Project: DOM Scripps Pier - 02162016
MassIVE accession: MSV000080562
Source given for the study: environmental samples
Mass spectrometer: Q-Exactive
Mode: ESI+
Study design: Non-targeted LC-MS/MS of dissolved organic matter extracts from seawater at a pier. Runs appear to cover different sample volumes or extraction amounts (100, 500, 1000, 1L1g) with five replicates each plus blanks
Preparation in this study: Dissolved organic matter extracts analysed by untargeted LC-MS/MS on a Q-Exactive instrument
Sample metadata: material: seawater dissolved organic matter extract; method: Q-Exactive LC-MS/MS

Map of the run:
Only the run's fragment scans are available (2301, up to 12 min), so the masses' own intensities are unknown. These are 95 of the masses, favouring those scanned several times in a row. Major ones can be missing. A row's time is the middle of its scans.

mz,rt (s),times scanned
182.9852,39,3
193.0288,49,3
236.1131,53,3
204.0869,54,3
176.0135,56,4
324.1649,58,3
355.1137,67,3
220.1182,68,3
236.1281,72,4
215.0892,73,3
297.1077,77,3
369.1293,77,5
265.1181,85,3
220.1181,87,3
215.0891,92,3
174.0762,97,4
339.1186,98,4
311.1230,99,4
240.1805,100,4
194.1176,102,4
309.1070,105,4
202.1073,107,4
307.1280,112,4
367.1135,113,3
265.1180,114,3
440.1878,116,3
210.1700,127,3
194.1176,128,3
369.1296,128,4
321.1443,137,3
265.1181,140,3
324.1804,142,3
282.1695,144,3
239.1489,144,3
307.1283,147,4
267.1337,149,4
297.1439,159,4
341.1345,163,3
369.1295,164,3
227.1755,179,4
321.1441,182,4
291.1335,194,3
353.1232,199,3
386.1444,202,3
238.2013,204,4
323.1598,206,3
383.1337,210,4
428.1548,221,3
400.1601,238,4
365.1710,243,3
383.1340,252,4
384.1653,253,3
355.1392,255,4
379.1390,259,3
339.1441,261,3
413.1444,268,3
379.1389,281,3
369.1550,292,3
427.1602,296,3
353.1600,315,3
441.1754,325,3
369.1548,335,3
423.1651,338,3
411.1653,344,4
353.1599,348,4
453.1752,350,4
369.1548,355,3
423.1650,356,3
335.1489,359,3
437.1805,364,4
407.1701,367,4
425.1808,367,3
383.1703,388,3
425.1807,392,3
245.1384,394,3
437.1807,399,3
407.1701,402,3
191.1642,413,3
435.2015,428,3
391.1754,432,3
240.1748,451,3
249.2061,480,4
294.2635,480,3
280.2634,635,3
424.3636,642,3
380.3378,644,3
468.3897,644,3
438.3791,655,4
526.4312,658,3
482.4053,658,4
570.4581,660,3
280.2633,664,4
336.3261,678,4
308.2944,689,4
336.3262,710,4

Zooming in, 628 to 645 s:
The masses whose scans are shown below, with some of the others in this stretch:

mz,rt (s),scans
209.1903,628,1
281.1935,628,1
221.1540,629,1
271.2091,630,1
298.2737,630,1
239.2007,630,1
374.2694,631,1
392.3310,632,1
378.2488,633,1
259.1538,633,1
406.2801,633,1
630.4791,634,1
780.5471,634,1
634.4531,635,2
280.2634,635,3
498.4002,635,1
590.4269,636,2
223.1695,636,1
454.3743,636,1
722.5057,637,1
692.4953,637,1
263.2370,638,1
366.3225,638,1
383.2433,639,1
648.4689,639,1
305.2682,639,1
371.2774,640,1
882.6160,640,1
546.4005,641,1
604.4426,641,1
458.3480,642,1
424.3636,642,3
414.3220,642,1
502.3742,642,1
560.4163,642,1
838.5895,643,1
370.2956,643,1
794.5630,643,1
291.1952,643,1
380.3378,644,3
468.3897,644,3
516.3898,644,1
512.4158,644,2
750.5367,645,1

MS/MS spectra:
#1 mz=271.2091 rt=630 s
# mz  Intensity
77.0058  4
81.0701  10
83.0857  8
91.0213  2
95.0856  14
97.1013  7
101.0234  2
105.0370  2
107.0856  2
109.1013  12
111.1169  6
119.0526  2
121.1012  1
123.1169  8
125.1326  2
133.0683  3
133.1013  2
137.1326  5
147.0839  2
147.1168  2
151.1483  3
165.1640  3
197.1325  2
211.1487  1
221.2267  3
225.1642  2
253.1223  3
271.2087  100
Likely formula C16H30OS ([M+H]+, ion C16H31OS+). Estimated probability 0.86.
Peak assignments: 77.0058: C2H5OS+; 81.0701: C6H9+; 83.0857: C6H11+; 91.0213: C3H7OS+; 95.0856: C7H11+; 97.1013: C7H13+; 105.0370: C4H9OS+; 107.0856: C8H11+; 109.1013: C8H13+; 111.1169: C8H15+; 119.0526: C5H11OS+; 121.1012: C9H13+; 123.1169: C9H15+; 125.1326: C9H17+; 133.0683: C6H13OS+; 133.1013: C10H13+; 137.1326: C10H17+; 147.0839: C7H15OS+; 147.1168: C11H15+; 151.1483: C11H19+; 165.1640: C12H21+; 221.2267: C16H29+ (H2OS lost); 271.2087: C16H31OS+ (precursor)

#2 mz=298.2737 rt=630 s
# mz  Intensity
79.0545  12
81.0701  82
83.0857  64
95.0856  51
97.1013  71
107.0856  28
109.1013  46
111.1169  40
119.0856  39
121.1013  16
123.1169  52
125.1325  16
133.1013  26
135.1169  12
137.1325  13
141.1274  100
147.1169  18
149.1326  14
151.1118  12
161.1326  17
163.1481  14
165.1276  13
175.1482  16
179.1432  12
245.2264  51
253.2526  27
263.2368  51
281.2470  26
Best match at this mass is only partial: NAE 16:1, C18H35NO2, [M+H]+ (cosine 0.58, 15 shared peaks). Candidate ion formulas, none certain: C18H36NO2+ 0.87. Top candidate: [M+NH4]+ of C18H32O2. Under C18H36NO2+: assigned ions: 281.2470 C18H33O2+, 263.2368 C18H31O+, 253.2526 C17H33O+, 245.2264 C18H29+, 163.1481 C12H19+, 161.1326 C12H17+, 151.1118 C10H15O+, 149.1326 C11H17+, 147.1169 C11H15+, 141.1274 C9H17O+, 137.1325 C10H17+, 135.1169 C10H15+, 133.1013 C10H13+, 125.1325 C9H17+, 123.1169 C9H15+, 121.1013 C9H13+, 119.0856 C9H11+, 111.1169 C8H15+, 109.1013 C8H13+, 107.0856 C8H11+, 97.1013 C7H13+, 95.0856 C7H11+, 83.0857 C6H11+, 81.0701 C6H9+, 79.0545 C6H7+. Mass differences fit NH3 to 281.2470, H2O + NH3 to 263.2368, CH3NO to 253.2526.

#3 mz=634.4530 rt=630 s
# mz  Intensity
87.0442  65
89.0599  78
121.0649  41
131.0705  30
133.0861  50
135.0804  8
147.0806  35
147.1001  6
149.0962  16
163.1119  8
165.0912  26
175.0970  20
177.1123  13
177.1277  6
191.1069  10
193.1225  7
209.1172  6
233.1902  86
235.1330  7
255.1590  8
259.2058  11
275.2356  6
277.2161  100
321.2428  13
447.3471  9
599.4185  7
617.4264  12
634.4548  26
Likely formula C33H60O10 ([M+NH4]+, ion C33H64NO10+). Estimated probability 0.99.
Candidates for C33H60O10 [M+NH4]+, with the chance of each: Nonoxynol-9, CCCCCCCCCc1ccc(OCCOCCOCCOCCOCCOCCOCCOCCOCCO)cc1, p=0.14; COCCOCCOCCOCCOCCOCCOCCOCCOCCOc1ccc(C(C)(C)CC(C)(C)C)cc1 (in silico), p=0.04; CCCCCCCCc1ccc(OCCOCCOCCOCCOCCOCCOCCOCCOCCOC)cc1, p=0.04; other, p=0.78
Peak assignments: 87.0442: C4H7O2+; 89.0599: C4H9O2+; 121.0649: C8H9O+; 131.0705: C6H11O3+; 133.0861: C6H13O3+; 135.0804: C9H11O+; 147.0806: C10H11O+; 149.0962: C10H13O+; 163.1119: C11H15O+; 165.0912: C10H13O2+; 175.0970: C8H15O4+; 177.1123: C8H17O4+; 177.1277: C12H17O+; 191.1069: C12H15O2+; 193.1225: C12H17O2+; 209.1172: C12H17O3+; 233.1902: C16H25O+; 235.1330: C14H19O3+; 255.1590: C14H23O4+; 259.2058: C18H27O+; 277.2161: C18H29O2+; 321.2428: C20H33O3+; 617.4264: C33H61O10+ (NH3 lost); 634.4548: C33H64NO10+ (precursor)

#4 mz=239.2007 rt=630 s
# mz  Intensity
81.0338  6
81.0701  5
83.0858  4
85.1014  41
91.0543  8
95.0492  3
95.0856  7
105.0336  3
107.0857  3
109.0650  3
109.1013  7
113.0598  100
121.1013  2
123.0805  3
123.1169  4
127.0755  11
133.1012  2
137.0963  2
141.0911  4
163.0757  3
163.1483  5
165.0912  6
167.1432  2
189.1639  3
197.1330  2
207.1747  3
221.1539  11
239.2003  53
Ion formula C15H27O2+; adduct and structure open. Estimated probability 1.00.
Peak assignments: 81.0338: C5H5O+; 81.0701: C6H9+; 85.1014: C6H13+; 91.0543: C7H7+; 95.0856: C7H11+; 109.1013: C8H13+; 113.0598: C6H9O2+; 123.1169: C9H15+; 127.0755: C7H11O2+; 141.0911: C8H13O2+ (C7H14 lost); 163.1483: C12H19+ (C3H8O2 lost); 239.2003: C15H27O2+ (precursor)

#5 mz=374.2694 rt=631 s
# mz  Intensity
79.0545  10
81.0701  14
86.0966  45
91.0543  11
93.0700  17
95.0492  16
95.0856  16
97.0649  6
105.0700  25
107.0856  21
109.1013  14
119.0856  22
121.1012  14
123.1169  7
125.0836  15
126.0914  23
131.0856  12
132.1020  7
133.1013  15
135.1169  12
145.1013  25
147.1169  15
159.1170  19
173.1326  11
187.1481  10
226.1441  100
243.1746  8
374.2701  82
Likely formula C23H35NO3 ([M+H]+, ion C23H36NO3+). Estimated probability 0.86.
Peak assignments: 79.0545: C6H7+; 81.0701: C6H9+; 86.0966: C5H12N+; 91.0543: C7H7+; 93.0700: C7H9+; 95.0492: C6H7O+; 95.0856: C7H11+; 97.0649: C6H9O+; 105.0700: C8H9+; 107.0856: C8H11+; 109.1013: C8H13+; 119.0856: C9H11+; 121.1012: C9H13+; 123.1169: C9H15+; 126.0914: C7H12NO+; 131.0856: C10H11+; 132.1020: C6H14NO2+; 133.1013: C10H13+; 135.1169: C10H15+; 145.1013: C11H13+; 147.1169: C11H15+; 159.1170: C12H15+; 173.1326: C13H17+; 187.1481: C14H19+; 226.1441: C12H20NO3+; 243.1746: C17H23O+; 374.2701: C23H36NO3+ (precursor)

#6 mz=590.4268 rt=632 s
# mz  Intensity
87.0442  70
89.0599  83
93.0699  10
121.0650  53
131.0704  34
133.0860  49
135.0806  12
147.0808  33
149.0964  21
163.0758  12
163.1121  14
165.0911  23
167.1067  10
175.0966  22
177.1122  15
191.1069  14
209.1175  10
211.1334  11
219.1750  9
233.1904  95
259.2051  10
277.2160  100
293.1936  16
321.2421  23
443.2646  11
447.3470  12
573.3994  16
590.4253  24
Likely formula C31H56O9 ([M+NH4]+, ion C31H60NO9+). Estimated probability 0.99.
Peak assignments: 87.0442: C4H7O2+; 93.0699: C7H9+; 121.0650: C8H9O+; 131.0704: C6H11O3+; 135.0806: C9H11O+; 147.0808: C10H11O+; 149.0964: C10H13O+; 163.0758: C10H11O2+; 163.1121: C11H15O+; 165.0911: C10H13O2+; 167.1067: C10H15O2+; 175.0966: C8H15O4+; 191.1069: C12H15O2+; 209.1175: C12H17O3+; 211.1334: C12H19O3+; 219.1750: C15H23O+; 233.1904: C16H25O+; 259.2051: C18H27O+; 277.2160: C18H29O2+; 321.2421: C20H33O3+; 447.3470: C28H47O4+; 573.3994: C31H57O9+ (NH3 lost); 590.4253: C31H60NO9+ (precursor)

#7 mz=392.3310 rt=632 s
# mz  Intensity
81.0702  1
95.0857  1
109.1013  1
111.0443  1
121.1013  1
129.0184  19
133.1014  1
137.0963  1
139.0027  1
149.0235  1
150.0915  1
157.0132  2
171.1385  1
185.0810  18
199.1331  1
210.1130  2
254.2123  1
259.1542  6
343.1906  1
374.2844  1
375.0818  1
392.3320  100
Small ions: 171.1385 C10H19O2+, 157.0132 C6H5O5+, 150.0915 C9H12NO+, 129.0184 C5H5O4+.

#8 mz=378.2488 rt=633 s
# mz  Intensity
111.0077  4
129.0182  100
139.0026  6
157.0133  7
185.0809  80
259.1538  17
Putatively Tributyl citrate (C18H32O7, [M+NH4]+): CCCCOC(=O)CC(O)(CC(=O)OCCCC)C(=O)OCCCC.
Peak assignments: 111.0077: C5H3O3+; 129.0182: C5H5O4+; 157.0133: C6H5O5+; 185.0809: C9H13O4+; 259.1538: C13H23O5+

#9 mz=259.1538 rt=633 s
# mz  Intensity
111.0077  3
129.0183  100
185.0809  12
Ion formula C13H23O5+; adduct and structure open. Estimated probability 0.97.
Peak assignments: 129.0183: C5H5O4+; 185.0809: C9H13O4+ (C4H10O lost)

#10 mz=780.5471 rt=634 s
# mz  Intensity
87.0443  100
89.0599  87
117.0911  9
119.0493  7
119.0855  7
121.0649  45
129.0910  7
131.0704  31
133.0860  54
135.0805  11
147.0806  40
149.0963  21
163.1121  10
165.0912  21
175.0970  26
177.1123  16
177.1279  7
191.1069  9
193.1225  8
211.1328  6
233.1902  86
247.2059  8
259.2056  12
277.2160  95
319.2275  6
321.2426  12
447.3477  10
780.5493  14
Likely formula C40H74O13 ([M+NH4]+, ion C40H78NO13+). Estimated probability 0.91.
Peak assignments: 87.0443: C4H7O2+; 89.0599: C4H9O2+; 117.0911: C6H13O2+; 119.0493: C8H7O+; 119.0855: C9H11+; 121.0649: C8H9O+; 129.0910: C7H13O2+; 131.0704: C6H11O3+; 133.0860: C6H13O3+; 135.0805: C9H11O+; 147.0806: C10H11O+; 149.0963: C10H13O+; 163.1121: C11H15O+; 165.0912: C10H13O2+; 175.0970: C8H15O4+; 177.1123: C8H17O4+; 177.1279: C12H17O+; 191.1069: C12H15O2+; 193.1225: C12H17O2+; 211.1328: C12H19O3+; 233.1902: C16H25O+; 247.2059: C17H27O+; 259.2056: C18H27O+; 277.2160: C18H29O2+; 319.2275: C20H31O3+; 321.2426: C20H33O3+; 780.5493: C40H78NO13+ (precursor)

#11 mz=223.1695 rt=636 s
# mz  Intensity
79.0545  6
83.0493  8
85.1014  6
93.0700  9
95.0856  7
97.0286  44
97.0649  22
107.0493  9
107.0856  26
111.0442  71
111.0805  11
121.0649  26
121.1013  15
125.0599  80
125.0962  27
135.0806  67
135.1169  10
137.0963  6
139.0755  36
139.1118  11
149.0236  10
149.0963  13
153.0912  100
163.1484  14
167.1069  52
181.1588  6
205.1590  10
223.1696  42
Ion formula C14H23O2+; adduct and structure open. Estimated probability 1.00.
Peak assignments: 79.0545: C6H7+; 83.0493: C5H7O+; 85.1014: C6H13+; 93.0700: C7H9+; 95.0856: C7H11+; 97.0286: C5H5O2+; 97.0649: C6H9O+; 107.0493: C7H7O+; 107.0856: C8H11+; 111.0442: C6H7O2+; 111.0805: C7H11O+; 121.0649: C8H9O+; 121.1013: C9H13+; 125.0599: C7H9O2+ (C7H14 lost); 125.0962: C8H13O+ (C6H10O lost); 135.0806: C9H11O+ (C5H12O lost); 135.1169: C10H15+ (C4H8O2 lost); 137.0963: C9H13O+ (C5H10O lost); 139.0755: C8H11O2+ (C6H12 lost); 139.1118: C9H15O+ (C5H8O lost); 149.0963: C10H13O+ (C4H10O lost); 153.0912: C9H13O2+ (C5H10 lost); 163.1484: C12H19+ (C2H4O2 lost); 167.1069: C10H15O2+ (C4H8 lost); 181.1588: C12H21O+ (C2H2O lost); 205.1590: C14H21O+ (H2O lost); 223.1696: C14H23O2+ (precursor)

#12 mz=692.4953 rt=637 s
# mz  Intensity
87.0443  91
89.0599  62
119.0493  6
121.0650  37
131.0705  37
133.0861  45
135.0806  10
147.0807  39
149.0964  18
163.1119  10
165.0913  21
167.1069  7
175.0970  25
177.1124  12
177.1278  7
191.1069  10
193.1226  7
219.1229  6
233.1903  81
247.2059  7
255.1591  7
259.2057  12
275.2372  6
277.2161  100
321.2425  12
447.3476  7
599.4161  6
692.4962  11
Likely formula C36H66O11 ([M+NH4]+, ion C36H70NO11+). Estimated probability 0.91.
Candidates for C36H66O11 [M+NH4]+, with the chance of each: CCCCCCCCCc1ccc(OCCOCCOCCOCCOCCOCCOCCOCCOCCOCCOC)cc1, p=0.10; other, p=0.90
Peak assignments: 87.0443: C4H7O2+; 89.0599: C4H9O2+; 119.0493: C8H7O+; 121.0650: C8H9O+; 131.0705: C6H11O3+; 133.0861: C6H13O3+; 135.0806: C9H11O+; 147.0807: C10H11O+; 149.0964: C10H13O+; 163.1119: C11H15O+; 165.0913: C10H13O2+; 167.1069: C10H15O2+; 175.0970: C8H15O4+; 177.1124: C8H17O4+; 177.1278: C12H17O+; 191.1069: C12H15O2+; 193.1226: C12H17O2+; 219.1229: C10H19O5+; 233.1903: C16H25O+; 247.2059: C17H27O+; 255.1591: C14H23O4+; 259.2057: C18H27O+; 275.2372: C19H31O+; 277.2161: C18H29O2+; 321.2425: C20H33O3+; 599.4161: C33H59O9+; 692.4962: C36H70NO11+ (precursor)

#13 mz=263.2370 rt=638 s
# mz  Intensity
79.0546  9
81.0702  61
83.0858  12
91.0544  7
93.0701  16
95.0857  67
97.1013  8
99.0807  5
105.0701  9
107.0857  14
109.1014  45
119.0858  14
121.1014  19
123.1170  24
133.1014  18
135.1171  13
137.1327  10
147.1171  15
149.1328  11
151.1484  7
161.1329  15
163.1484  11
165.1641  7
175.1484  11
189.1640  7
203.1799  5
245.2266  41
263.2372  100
Ion formula C18H31O+; adduct and structure open. Estimated probability 1.00. Likely class: Fatty Acyls.
Peak assignments: 79.0546: C6H7+; 81.0702: C6H9+; 83.0858: C6H11+; 91.0544: C7H7+; 93.0701: C7H9+; 95.0857: C7H11+; 97.1013: C7H13+; 99.0807: C6H11O+; 105.0701: C8H9+; 107.0857: C8H11+; 109.1014: C8H13+; 119.0858: C9H11+; 121.1014: C9H13+; 123.1170: C9H15+; 133.1014: C10H13+; 135.1171: C10H15+; 137.1327: C10H17+; 147.1171: C11H15+; 149.1328: C11H17+; 151.1484: C11H19+; 161.1329: C12H17+; 163.1484: C12H19+; 165.1641: C12H21+ (C6H10O lost); 175.1484: C13H19+ (C5H12O lost); 189.1640: C14H21+ (C4H10O lost); 203.1799: C15H23+ (C3H8O lost); 245.2266: C18H29+ (H2O lost); 263.2372: C18H31O+ (precursor)

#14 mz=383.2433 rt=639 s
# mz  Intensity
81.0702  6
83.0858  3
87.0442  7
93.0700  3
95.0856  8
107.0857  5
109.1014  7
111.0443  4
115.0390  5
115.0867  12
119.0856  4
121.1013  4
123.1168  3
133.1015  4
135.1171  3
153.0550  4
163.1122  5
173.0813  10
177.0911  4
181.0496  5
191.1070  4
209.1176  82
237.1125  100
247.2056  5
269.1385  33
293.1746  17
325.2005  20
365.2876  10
Candidate ion formulas, none certain: C21H35O6+ 0.79. Under C21H35O6+: peaks explained: 325.2005 C18H29O5+, 293.1746 C17H25O4+, 269.1385 C14H21O5+, 247.2056 C17H27O+, 237.1125 C13H17O4+, 209.1176 C12H17O3+, 181.0496 C9H9O4+, 173.0813 C8H13O4+, 163.1122 C11H15O+, 153.0550 C8H9O3+, 121.1013 C9H13+, 115.0390 C5H7O3+, 111.0443 C6H7O2+, 109.1014 C8H13+, 107.0857 C8H11+, 95.0856 C7H11+, 87.0442 C4H7O2+, 81.0702 C6H9+.

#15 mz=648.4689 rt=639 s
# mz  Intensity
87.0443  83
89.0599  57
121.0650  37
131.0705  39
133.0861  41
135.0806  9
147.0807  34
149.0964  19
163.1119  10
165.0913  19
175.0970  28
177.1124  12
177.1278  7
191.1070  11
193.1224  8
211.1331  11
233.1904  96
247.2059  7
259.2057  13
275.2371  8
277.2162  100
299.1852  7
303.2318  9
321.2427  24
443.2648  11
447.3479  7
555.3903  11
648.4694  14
Likely formula C34H62O10 ([M+NH4]+, ion C34H66NO10+). Estimated probability 0.92.
Peak assignments: 87.0443: C4H7O2+; 121.0650: C8H9O+; 131.0705: C6H11O3+; 135.0806: C9H11O+; 147.0807: C10H11O+; 149.0964: C10H13O+; 163.1119: C11H15O+; 165.0913: C10H13O2+; 175.0970: C8H15O4+; 177.1278: C12H17O+; 191.1070: C12H15O2+; 193.1224: C12H17O2+; 211.1331: C12H19O3+; 233.1904: C16H25O+; 247.2059: C17H27O+; 259.2057: C18H27O+; 275.2371: C19H31O+; 277.2162: C18H29O2+; 299.1852: C16H27O5+; 303.2318: C20H31O2+; 321.2427: C20H33O3+; 555.3903: C31H55O8+; 648.4694: C34H66NO10+ (precursor)

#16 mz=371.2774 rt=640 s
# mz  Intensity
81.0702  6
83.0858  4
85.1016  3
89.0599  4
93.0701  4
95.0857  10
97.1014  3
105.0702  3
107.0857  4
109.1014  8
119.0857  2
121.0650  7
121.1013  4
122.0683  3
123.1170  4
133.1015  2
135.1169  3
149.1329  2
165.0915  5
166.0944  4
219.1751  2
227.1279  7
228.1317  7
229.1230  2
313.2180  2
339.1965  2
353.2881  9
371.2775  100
Likely formula C19H40O5 ([M+Na]+, ion C19H40NaO5+). Estimated probability 0.88. Likely class: Organooxygen compounds. Another ion of the same compound would help confirm this.
Peak assignments: 81.0702: C6H9+; 83.0858: C6H11+; 85.1016: C6H13+; 93.0701: C7H9+; 95.0857: C7H11+; 97.1014: C7H13+; 105.0702: C8H9+; 107.0857: C8H11+; 109.1014: C8H13+; 119.0857: C9H11+; 121.0650: C8H9O+; 121.1013: C9H13+; 123.1170: C9H15+; 133.1015: C10H13+; 135.1169: C10H15+; 149.1329: C11H17+; 371.2775: C19H40NaO5+ (precursor)

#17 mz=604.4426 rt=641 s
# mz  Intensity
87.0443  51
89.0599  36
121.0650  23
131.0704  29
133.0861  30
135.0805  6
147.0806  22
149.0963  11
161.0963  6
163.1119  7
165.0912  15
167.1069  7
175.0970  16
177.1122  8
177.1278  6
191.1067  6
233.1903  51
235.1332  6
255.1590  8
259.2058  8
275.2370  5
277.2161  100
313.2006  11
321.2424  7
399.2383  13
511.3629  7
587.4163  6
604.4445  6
Likely formula C32H58O9 ([M+NH4]+, ion C32H62NO9+). Estimated probability 0.99.
Peak assignments: 87.0443: C4H7O2+; 121.0650: C8H9O+; 131.0704: C6H11O3+; 135.0805: C9H11O+; 147.0806: C10H11O+; 149.0963: C10H13O+; 161.0963: C11H13O+; 163.1119: C11H15O+; 165.0912: C10H13O2+; 167.1069: C10H15O2+; 175.0970: C8H15O4+; 177.1278: C12H17O+; 191.1067: C12H15O2+; 233.1903: C16H25O+; 235.1332: C14H19O3+; 255.1590: C14H23O4+; 259.2058: C18H27O+; 275.2370: C19H31O+; 277.2161: C18H29O2+; 313.2006: C17H29O5+; 321.2424: C20H33O3+; 511.3629: C29H51O7+; 587.4163: C32H59O9+ (NH3 lost); 604.4445: C32H62NO9+ (precursor)

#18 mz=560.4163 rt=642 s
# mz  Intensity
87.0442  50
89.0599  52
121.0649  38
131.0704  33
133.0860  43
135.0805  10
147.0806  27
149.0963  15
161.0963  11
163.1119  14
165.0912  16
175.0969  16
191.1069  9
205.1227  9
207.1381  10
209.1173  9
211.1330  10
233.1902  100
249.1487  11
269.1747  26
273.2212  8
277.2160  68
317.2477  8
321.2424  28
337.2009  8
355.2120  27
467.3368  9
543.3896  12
Likely formula C30H54O8 ([M+NH4]+, ion C30H58NO8+). Estimated probability 0.99.
Peak assignments: 87.0442: C4H7O2+; 121.0649: C8H9O+; 131.0704: C6H11O3+; 135.0805: C9H11O+; 147.0806: C10H11O+; 149.0963: C10H13O+; 161.0963: C11H13O+; 163.1119: C11H15O+; 165.0912: C10H13O2+; 175.0969: C8H15O4+; 191.1069: C12H15O2+; 205.1227: C13H17O2+; 207.1381: C13H19O2+; 209.1173: C12H17O3+; 211.1330: C12H19O3+; 233.1902: C16H25O+; 249.1487: C15H21O3+; 269.1747: C15H25O4+; 273.2212: C19H29O+; 277.2160: C18H29O2+; 467.3368: C27H47O6+; 543.3896: C30H55O8+ (NH3 lost)

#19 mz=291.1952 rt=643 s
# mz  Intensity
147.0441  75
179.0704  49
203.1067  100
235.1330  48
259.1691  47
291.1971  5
Ion formula C18H27O3+; adduct and structure open. Estimated probability 1.00. Likely class: Cinnamic acids and derivatives.
Peak assignments: 147.0441: C9H7O2+; 179.0704: C10H11O3+; 203.1067: C13H15O2+ (C5H12O lost); 235.1330: C14H19O3+ (C4H8 lost); 259.1691: C17H23O2+ (CH4O lost); 291.1971: C18H27O3+ (precursor)

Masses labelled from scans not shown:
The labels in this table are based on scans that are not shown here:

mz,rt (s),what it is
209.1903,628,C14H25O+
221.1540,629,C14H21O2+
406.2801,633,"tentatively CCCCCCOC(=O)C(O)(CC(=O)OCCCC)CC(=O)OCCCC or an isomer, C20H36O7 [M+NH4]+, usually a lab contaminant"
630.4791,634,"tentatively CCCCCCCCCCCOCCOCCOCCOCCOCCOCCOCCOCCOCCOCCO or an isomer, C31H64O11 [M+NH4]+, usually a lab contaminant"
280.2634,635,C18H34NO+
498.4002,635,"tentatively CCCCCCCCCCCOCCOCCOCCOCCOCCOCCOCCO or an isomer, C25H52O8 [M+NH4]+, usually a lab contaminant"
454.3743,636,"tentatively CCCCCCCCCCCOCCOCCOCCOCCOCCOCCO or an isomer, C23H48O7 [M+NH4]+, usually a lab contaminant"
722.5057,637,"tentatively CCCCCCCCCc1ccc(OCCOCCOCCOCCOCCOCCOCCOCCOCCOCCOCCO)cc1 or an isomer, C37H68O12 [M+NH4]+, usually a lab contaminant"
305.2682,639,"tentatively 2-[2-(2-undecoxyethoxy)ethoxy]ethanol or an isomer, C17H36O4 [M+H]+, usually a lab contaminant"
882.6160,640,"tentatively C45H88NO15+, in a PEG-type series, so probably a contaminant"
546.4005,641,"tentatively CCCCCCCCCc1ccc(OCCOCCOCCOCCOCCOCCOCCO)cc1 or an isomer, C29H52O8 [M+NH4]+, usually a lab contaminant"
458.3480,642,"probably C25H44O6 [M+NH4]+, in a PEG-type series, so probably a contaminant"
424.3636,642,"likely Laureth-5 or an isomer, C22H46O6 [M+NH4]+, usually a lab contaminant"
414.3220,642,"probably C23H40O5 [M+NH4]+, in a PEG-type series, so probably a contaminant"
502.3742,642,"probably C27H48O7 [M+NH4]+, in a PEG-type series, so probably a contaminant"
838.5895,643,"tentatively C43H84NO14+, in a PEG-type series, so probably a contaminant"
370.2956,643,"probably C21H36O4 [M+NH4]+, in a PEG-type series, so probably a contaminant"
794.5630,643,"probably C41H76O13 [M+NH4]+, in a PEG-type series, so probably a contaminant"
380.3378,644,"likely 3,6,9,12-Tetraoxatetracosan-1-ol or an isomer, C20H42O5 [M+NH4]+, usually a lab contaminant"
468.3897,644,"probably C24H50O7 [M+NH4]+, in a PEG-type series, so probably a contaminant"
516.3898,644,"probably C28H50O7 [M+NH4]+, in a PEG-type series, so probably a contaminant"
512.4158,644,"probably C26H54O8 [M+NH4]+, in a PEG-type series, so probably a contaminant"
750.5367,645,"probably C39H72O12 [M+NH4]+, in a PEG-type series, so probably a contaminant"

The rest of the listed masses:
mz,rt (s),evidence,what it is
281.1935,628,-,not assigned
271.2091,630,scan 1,probably C16H30OS [M+H]+
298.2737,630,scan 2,not assigned
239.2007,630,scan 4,C15H27O2+
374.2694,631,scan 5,probably C23H35NO3 [M+H]+
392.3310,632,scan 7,not assigned
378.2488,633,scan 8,"putatively Tributyl citrate, C18H32O7 [M+NH4]+, usually a lab contaminant"
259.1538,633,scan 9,C13H23O5+
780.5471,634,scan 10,"probably C40H74O13 [M+NH4]+, in a PEG-type series, so probably a contaminant"
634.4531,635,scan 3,"probably C33H60O10 [M+NH4]+, in a PEG-type series, so probably a contaminant"
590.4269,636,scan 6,"probably C31H56O9 [M+NH4]+, in a PEG-type series, so probably a contaminant"
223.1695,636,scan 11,C14H23O2+
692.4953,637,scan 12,"probably C36H66O11 [M+NH4]+, in a PEG-type series, so probably a contaminant"
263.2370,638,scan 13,C18H31O+
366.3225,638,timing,probably [M+NH4]+ of the molecule that gives 371.2774 (C19H40O5)
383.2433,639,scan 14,not assigned
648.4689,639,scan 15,"probably C34H62O10 [M+NH4]+, in a PEG-type series, so probably a contaminant"
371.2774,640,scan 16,probably C19H40O5 [M+Na]+
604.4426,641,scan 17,"probably C32H58O9 [M+NH4]+, in a PEG-type series, so probably a contaminant"
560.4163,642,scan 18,"probably C30H54O8 [M+NH4]+, in a PEG-type series, so probably a contaminant"
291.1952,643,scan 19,C18H27O3+

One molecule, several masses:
- At 640 s, 2 masses probably come from one molecule, C19H40O5: 371.2774 [M+Na]+ and 366.3225 [M+NH4]+.